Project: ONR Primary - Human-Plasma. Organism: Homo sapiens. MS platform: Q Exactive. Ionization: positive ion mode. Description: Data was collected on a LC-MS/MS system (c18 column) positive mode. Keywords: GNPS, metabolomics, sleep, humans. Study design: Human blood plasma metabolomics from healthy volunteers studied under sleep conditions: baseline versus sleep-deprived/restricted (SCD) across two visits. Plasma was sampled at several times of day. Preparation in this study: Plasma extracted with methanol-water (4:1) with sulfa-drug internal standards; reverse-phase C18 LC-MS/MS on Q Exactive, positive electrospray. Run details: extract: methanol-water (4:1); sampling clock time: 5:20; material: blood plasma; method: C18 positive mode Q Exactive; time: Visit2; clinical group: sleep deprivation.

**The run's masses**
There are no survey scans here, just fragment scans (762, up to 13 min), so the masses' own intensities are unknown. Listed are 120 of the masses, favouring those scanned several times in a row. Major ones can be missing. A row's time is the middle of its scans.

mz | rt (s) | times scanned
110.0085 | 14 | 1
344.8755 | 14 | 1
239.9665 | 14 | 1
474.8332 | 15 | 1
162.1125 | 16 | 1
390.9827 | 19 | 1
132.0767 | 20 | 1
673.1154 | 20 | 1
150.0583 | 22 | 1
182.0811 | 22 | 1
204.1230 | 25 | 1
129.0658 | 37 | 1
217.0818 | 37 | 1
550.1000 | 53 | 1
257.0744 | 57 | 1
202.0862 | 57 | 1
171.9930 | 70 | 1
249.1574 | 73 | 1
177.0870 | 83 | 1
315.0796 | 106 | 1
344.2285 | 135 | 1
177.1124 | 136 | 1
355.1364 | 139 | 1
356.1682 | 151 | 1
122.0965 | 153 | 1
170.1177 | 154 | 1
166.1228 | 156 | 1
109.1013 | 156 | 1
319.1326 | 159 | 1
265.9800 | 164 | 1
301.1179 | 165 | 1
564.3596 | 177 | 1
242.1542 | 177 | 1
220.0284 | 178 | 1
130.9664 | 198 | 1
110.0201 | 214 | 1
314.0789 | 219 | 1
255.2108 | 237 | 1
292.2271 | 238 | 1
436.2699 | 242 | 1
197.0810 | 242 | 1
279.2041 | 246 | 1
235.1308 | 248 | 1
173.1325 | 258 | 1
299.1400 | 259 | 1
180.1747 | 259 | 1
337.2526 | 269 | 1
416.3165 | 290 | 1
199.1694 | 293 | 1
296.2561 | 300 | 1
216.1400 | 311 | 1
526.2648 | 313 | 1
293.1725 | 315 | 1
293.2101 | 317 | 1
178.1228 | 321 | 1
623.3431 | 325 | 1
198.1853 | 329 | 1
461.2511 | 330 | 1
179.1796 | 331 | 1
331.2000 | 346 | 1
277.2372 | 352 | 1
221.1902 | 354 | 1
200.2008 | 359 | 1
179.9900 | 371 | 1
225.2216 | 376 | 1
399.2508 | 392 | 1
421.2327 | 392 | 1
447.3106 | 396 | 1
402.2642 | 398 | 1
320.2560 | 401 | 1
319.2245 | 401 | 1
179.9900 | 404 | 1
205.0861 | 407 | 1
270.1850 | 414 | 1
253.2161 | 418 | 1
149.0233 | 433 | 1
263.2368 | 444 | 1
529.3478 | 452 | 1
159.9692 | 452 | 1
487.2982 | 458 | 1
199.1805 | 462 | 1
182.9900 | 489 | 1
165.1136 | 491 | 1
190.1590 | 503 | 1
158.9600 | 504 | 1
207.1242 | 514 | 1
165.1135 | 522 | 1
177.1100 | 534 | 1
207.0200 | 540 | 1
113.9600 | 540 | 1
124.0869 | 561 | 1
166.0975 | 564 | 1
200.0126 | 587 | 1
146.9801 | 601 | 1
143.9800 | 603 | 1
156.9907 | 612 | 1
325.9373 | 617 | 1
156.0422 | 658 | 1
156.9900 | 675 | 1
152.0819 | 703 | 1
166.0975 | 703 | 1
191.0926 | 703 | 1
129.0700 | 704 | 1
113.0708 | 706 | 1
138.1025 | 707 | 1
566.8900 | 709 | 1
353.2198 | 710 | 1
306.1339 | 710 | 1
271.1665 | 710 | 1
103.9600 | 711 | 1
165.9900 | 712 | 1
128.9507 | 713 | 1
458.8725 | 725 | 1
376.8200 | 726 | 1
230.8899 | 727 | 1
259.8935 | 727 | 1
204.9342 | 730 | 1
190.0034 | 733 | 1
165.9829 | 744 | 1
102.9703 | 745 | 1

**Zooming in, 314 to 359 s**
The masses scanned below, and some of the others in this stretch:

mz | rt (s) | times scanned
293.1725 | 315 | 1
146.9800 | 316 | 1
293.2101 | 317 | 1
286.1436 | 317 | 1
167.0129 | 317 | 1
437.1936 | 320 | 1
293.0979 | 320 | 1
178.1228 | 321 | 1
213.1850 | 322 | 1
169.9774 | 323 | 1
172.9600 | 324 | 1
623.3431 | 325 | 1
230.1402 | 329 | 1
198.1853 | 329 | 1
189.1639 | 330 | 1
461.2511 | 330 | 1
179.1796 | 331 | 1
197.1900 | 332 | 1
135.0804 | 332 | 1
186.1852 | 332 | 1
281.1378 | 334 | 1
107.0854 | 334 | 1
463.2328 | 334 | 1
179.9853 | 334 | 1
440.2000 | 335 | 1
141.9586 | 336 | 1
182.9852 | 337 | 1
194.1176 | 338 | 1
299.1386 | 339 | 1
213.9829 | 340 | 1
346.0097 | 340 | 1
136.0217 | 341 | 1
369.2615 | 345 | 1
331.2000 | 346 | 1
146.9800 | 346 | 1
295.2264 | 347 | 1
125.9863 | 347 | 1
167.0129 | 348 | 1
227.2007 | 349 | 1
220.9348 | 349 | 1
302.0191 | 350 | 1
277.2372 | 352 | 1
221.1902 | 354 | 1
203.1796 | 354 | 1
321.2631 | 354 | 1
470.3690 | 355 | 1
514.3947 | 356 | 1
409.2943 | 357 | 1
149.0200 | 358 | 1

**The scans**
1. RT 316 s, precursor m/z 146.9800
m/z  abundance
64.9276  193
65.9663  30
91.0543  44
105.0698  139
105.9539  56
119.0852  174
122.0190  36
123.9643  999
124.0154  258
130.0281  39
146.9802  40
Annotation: Likely inorganic or metal-containing ion. This scan alone may not settle the call. Estimated probability 0.74.

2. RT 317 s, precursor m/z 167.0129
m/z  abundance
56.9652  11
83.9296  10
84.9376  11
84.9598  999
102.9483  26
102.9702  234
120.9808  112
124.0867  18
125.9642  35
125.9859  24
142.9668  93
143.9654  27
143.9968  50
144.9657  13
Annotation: Likely inorganic or metal-containing ion. Estimated probability 0.80.

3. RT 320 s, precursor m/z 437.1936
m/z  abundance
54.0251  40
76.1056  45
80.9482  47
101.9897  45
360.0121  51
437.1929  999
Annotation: Ion formula probably C24H30NaO6+. This scan alone may not settle the call.

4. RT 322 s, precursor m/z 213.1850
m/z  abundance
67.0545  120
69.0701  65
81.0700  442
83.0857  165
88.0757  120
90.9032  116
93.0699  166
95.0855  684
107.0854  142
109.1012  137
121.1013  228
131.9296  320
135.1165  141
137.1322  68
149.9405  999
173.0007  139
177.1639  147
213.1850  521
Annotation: C13H25O2+; most likely C13H24O2 as [M+H]+. No structure assigned. Estimated probability 0.88.
Peak assignments:
67.0545 C5H7+
69.0701 C5H9+
81.0700 C6H9+
83.0857 C6H11+
93.0699 C7H9+
95.0855 C7H11+
107.0854 C8H11+
109.1012 C8H13+
135.1165 C10H15+
137.1322 C10H17+ (C3H8O2 lost)
177.1639 C13H21+ (2 H2O lost)
213.1850 C13H25O2+ (precursor)

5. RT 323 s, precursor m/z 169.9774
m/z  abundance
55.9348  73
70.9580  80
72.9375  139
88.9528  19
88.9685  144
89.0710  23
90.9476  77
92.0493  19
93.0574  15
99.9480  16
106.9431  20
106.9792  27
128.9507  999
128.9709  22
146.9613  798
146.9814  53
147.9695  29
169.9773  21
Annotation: Likely inorganic or metal-containing ion. Estimated probability 0.80.

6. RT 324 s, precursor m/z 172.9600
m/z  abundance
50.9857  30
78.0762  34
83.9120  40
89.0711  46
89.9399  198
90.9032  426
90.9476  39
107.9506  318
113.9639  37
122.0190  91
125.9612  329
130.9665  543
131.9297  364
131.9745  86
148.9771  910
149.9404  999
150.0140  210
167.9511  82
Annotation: Likely inorganic or metal-containing ion. Estimated probability 0.80.

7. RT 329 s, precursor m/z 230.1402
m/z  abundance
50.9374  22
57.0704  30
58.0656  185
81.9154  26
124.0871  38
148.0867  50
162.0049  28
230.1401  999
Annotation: C12H16N5+; most likely C12H15N5 as [M+H]+. No structure assigned. This scan alone may not settle the call. Estimated probability 0.83.
Peak assignments:
57.0704 C4H9+
58.0656 C3H8N+
124.0871 C6H10N3+
148.0867 C8H10N3+ (C4H6N2 lost)
230.1401 C12H16N5+ (precursor)

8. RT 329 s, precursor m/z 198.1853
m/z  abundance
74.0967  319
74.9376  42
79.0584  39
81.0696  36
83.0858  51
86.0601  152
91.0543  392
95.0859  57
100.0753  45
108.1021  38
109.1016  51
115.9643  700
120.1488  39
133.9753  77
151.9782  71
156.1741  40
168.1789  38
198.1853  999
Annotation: The ion is C12H24NO+. This scan alone may not settle the call. Estimated probability 0.97.
Peak assignments:
74.0967 C4H12N+
81.0696 C6H9+
83.0858 C6H11+
86.0601 C4H8NO+
91.0543 C7H7+
95.0859 C7H11+
100.0753 C5H10NO+ (C7H14 lost)
109.1016 C8H13+ (C4H11NO lost)
156.1741 C10H22N+ (C2H2O lost)
198.1853 C12H24NO+ (precursor)

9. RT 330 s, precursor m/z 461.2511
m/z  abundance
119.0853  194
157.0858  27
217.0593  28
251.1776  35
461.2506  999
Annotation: Ion formula probably C24H38NaO7+. Estimated probability 0.68.
Peak assignments:
119.0853 C9H11+
157.0858 C8H13O3+
461.2506 C24H38NaO7+ (precursor)

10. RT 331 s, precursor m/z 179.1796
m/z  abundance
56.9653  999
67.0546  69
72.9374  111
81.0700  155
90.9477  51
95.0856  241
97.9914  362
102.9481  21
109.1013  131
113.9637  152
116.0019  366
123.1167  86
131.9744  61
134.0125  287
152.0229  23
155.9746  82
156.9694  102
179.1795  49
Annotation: The ion is C13H23+. This scan alone may not settle the call. Much of the strong signal is not assigned to this ion.

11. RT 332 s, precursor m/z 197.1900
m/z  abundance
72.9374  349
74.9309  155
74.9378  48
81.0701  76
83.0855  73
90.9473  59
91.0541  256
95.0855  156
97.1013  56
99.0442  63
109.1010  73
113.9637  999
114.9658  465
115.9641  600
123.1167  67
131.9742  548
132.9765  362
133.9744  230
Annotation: The ion is C13H25O+. Another ion of the same compound would help confirm this. Much of the strong signal is not assigned to this ion.

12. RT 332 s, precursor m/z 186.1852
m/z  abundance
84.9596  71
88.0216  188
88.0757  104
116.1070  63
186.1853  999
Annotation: C11H24NO+; most likely C11H23NO as [M+H]+. No structure assigned.

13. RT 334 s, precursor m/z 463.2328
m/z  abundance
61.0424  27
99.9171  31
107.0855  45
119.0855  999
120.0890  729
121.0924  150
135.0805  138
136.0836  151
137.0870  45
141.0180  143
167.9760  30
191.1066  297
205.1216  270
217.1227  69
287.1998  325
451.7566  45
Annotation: Ion formula probably C25H35O8+. This scan alone may not settle the call. Estimated probability 0.83.
Peak assignments:
107.0855 C8H11+
119.0855 C9H11+
135.0805 C9H11O+
141.0180 C6H5O4+
191.1066 C12H15O2+
205.1216 C13H17O2+
217.1227 C14H17O2+
287.1998 C19H27O2+

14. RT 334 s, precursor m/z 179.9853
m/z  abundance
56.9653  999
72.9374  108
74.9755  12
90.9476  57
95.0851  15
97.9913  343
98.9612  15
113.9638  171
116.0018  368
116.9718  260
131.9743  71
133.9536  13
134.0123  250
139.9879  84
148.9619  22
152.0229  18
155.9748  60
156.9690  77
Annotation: Likely inorganic or metal-containing ion. Estimated probability 0.80.

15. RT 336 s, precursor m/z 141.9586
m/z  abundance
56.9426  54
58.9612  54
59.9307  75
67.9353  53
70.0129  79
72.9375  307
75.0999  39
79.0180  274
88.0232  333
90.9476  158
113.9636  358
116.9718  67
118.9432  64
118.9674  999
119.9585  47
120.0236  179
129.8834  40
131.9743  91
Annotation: Likely inorganic or metal-containing ion. Estimated probability 0.80.

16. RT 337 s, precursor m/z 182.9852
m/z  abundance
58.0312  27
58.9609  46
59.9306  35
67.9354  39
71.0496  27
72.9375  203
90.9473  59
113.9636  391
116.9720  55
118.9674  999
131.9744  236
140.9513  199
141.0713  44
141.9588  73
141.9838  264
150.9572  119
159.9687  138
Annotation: Likely inorganic or metal-containing ion. Estimated probability 0.80.

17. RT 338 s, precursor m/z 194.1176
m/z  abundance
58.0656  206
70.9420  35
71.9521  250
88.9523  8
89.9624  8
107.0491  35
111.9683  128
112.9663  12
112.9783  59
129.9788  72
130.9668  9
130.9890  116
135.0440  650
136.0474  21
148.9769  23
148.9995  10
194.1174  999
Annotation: C11H16NO2+; most likely C11H16NO2 as [M]+. No structure assigned. Estimated probability 0.81.
Structure candidates for C11H16NO2 [M]+, most likely first:
(4-carboxyphenyl)methyl-trimethylazanium, C[N+](C)(C)Cc1ccc(C(=O)O)cc1 48%
(3-carboxyphenyl)methyl-trimethylazanium, C[N+](C)(C)Cc1cccc(C(=O)O)c1 3%
other 49%
Peak assignments:
58.0656 C3H8N+
107.0491 C7H7O+ (C4H9NO lost)
135.0440 C8H7O2+ (C3H9N lost)
194.1174 C11H16NO2+ (precursor)

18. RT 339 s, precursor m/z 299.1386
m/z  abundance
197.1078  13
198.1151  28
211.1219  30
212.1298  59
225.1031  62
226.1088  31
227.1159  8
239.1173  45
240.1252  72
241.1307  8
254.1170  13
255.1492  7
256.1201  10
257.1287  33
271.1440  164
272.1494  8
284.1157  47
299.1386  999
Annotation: Ion formula probably C17H19N2O3+. This scan alone may not settle the call. Estimated probability 0.69.
Peak assignments:
197.1078 C13H13N2+
198.1151 C13H14N2+•
225.1031 C14H13N2O+ (C3H6O2 lost)
239.1173 C15H15N2O+ (C2H4O2 lost)
240.1252 C15H16N2O+•
254.1170 C16H16NO2+ (CH3NO lost)
255.1492 C16H19N2O+ (CO2 lost)
257.1287 C15H17N2O2+ (C2H2O lost)
271.1440 C16H19N2O2+ (CO lost)
284.1157 C16H16N2O3+•
299.1386 C17H19N2O3+ (precursor)

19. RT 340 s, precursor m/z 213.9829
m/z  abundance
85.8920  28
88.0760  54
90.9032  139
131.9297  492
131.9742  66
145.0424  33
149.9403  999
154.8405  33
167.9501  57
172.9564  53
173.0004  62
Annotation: Likely inorganic or metal-containing ion. Estimated probability 0.80.

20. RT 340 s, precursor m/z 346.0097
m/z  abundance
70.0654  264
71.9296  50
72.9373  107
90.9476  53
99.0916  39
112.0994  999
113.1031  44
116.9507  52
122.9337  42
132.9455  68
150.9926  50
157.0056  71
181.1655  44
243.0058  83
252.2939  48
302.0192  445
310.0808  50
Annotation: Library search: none. No confident formula. Precursor loses CO2 to 302.0192. By mass alone: 70.0654 C4H8N+. Often a marker: 70.0654 (proline immonium); isomers are possible.

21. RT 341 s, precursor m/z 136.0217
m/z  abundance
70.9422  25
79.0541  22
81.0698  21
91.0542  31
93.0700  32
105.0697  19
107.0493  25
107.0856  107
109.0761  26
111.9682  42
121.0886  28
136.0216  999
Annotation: Ion formula probably C7H6NS+.

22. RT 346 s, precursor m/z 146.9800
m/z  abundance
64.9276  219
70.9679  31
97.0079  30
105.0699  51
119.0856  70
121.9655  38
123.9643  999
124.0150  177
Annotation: Likely inorganic or metal-containing ion. This scan alone may not settle the call. Estimated probability 0.66.

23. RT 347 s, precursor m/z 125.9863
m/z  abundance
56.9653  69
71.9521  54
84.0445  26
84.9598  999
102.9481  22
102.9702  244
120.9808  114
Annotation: Reads as calcium adduct ion (CaC3H4NO2+). Estimated probability 0.65.

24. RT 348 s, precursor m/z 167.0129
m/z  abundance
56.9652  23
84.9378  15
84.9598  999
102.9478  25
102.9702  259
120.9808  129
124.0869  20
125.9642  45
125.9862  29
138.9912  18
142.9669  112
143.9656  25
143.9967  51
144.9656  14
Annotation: Likely inorganic or metal-containing ion. Estimated probability 0.80.

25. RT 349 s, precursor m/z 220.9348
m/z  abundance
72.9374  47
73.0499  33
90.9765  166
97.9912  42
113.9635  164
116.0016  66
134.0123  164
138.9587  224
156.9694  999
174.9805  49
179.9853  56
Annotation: Likely inorganic or metal-containing ion. Estimated probability 0.80.

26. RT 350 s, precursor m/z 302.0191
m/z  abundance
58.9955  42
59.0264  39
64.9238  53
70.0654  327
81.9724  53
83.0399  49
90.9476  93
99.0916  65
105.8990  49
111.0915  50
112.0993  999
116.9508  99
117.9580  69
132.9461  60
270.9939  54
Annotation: Likely inorganic or metal-containing ion. This scan alone may not settle the call. Estimated probability 0.78.

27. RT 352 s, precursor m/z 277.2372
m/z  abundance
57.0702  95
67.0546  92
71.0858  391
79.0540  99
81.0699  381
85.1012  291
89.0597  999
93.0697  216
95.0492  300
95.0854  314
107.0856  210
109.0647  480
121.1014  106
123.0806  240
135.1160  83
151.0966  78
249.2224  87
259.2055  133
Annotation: C15H33O4+; most likely C15H32O4 as [M+H]+. No structure assigned. Estimated probability 0.89.
Peak assignments:
57.0702 C4H9+
67.0546 C5H7+
71.0858 C5H11+
79.0540 C6H7+
81.0699 C6H9+
85.1012 C6H13+
93.0697 C7H9+
95.0492 C6H7O+
95.0854 C7H11+
107.0856 C8H11+
109.0647 C7H9O+
121.1014 C9H13+
123.0806 C8H11O+
135.1160 C10H15+
151.0966 C6H15O4+

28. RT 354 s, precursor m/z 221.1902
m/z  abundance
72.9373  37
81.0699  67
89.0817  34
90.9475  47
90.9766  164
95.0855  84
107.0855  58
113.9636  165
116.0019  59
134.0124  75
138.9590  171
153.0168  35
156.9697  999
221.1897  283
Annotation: Ion formula probably C15H25O+. Much of the strong signal is not assigned to this ion.

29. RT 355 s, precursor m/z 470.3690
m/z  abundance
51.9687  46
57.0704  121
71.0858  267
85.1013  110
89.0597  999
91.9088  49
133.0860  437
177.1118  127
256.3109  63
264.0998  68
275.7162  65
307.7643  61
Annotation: Tentatively CCCCCCCCCOCCOCCOCCOCCOCCOCCOCCO or a related isomer (C23H48O8, [M+NH4]+). Estimated probability 0.52.
Structure candidates for C23H48O8 [M+NH4]+, most likely first:
CCCCCCCCCOCCOCCOCCOCCOCCOCCOCCO 41%
CCC(C)CCCCCOCCOCCOCCOCCOCCOCCOCCO (in silico) 3%
CC(C)CCCCCCOCCOCCOCCOCCOCCOCCOCCO (in silico) 3%
other 53%
Peak assignments:
57.0704 C4H9+
71.0858 C5H11+
85.1013 C6H13+
89.0597 C4H9O2+
133.0860 C6H13O3+
177.1118 C8H17O4+

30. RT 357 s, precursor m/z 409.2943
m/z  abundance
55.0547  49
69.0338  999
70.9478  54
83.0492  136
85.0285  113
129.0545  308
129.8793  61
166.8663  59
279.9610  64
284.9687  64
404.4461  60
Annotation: The ion is C24H41O5+. This scan alone may not settle the call. Estimated probability 0.93.
Structure candidates, most likely first:
CCCCCC=CCC=CCCCCCCCC(=O)OC1COC2C(O)COC12 as [M+H]+ 34%
CCCCCCC(O)CC=CCCCCCCCC(=O)OC1COC2C(O)COC12 as [M+H-H2O]+ 3%
CCCCCC=CCC=CCCCCCCCC(=O)OCC(O)C1OCC(O)C1O as [M+H-H2O]+ 3%
other 60%
Peak assignments:
55.0547 C4H7+
69.0338 C4H5O+
83.0492 C5H7O+
85.0285 C4H5O2+
129.0545 C6H9O3+

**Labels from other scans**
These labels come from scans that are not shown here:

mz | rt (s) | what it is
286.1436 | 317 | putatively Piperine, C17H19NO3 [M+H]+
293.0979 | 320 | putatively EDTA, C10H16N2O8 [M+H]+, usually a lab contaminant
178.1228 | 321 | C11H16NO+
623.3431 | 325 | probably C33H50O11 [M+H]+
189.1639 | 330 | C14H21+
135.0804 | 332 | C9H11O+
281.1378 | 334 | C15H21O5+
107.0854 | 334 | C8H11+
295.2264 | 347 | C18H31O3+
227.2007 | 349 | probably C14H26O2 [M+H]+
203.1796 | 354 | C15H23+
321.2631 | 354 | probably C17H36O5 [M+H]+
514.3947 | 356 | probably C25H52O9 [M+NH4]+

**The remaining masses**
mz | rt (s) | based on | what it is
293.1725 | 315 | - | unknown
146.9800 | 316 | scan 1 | probably an inorganic or metal-containing ion
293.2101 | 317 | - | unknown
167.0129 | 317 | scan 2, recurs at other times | probably an inorganic or metal-containing ion (perhaps background, or a peak's tail)
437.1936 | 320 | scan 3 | tentatively C24H30NaO6+
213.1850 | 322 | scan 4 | probably C13H24O2 [M+H]+
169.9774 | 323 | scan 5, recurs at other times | probably an inorganic or metal-containing ion (perhaps background, or a peak's tail)
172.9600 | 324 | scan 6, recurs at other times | probably an inorganic or metal-containing ion (perhaps background, or a peak's tail)
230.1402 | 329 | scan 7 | probably C12H15N5 [M+H]+
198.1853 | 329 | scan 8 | probably C12H24NO+
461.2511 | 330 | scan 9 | tentatively C24H38NaO7+
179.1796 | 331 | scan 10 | probably C13H23+ (the spectrum may be mixed)
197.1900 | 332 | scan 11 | probably C13H25O+ (the spectrum may be mixed)
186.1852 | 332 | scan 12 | probably C11H23NO [M+H]+
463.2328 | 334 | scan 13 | tentatively C25H35O8+
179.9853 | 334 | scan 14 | probably an inorganic or metal-containing ion
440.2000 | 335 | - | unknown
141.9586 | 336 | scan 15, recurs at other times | probably an inorganic or metal-containing ion (perhaps background, or a peak's tail)
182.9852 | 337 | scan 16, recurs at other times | probably an inorganic or metal-containing ion (perhaps background, or a peak's tail)
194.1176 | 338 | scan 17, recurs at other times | probably C11H16NO2 [M]+ (perhaps background, or a peak's tail)
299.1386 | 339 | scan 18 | tentatively C17H19N2O3+
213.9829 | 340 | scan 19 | probably an inorganic or metal-containing ion
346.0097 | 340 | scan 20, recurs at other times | unknown (perhaps background, or a peak's tail)
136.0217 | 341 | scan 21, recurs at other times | tentatively C7H6NS+ (perhaps background, or a peak's tail)
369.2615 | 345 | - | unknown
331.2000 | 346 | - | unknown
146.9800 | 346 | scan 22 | probably an inorganic or metal-containing ion
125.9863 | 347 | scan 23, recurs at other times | probably a calcium adduct ion (perhaps background, or a peak's tail)
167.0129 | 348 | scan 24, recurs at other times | probably an inorganic or metal-containing ion (perhaps background, or a peak's tail)
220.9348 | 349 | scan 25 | probably an inorganic or metal-containing ion
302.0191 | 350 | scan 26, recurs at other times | probably an inorganic or metal-containing ion (perhaps background, or a peak's tail)
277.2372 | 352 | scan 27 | probably C15H32O4 [M+H]+
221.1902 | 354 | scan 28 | tentatively C15H25O+ (the spectrum may be mixed)
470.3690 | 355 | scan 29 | tentatively CCCCCCCCCOCCOCCOCCOCCOCCOCCOCCO or an isomer, C23H48O8 [M+NH4]+, usually a lab contaminant
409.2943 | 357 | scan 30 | probably C24H41O5+
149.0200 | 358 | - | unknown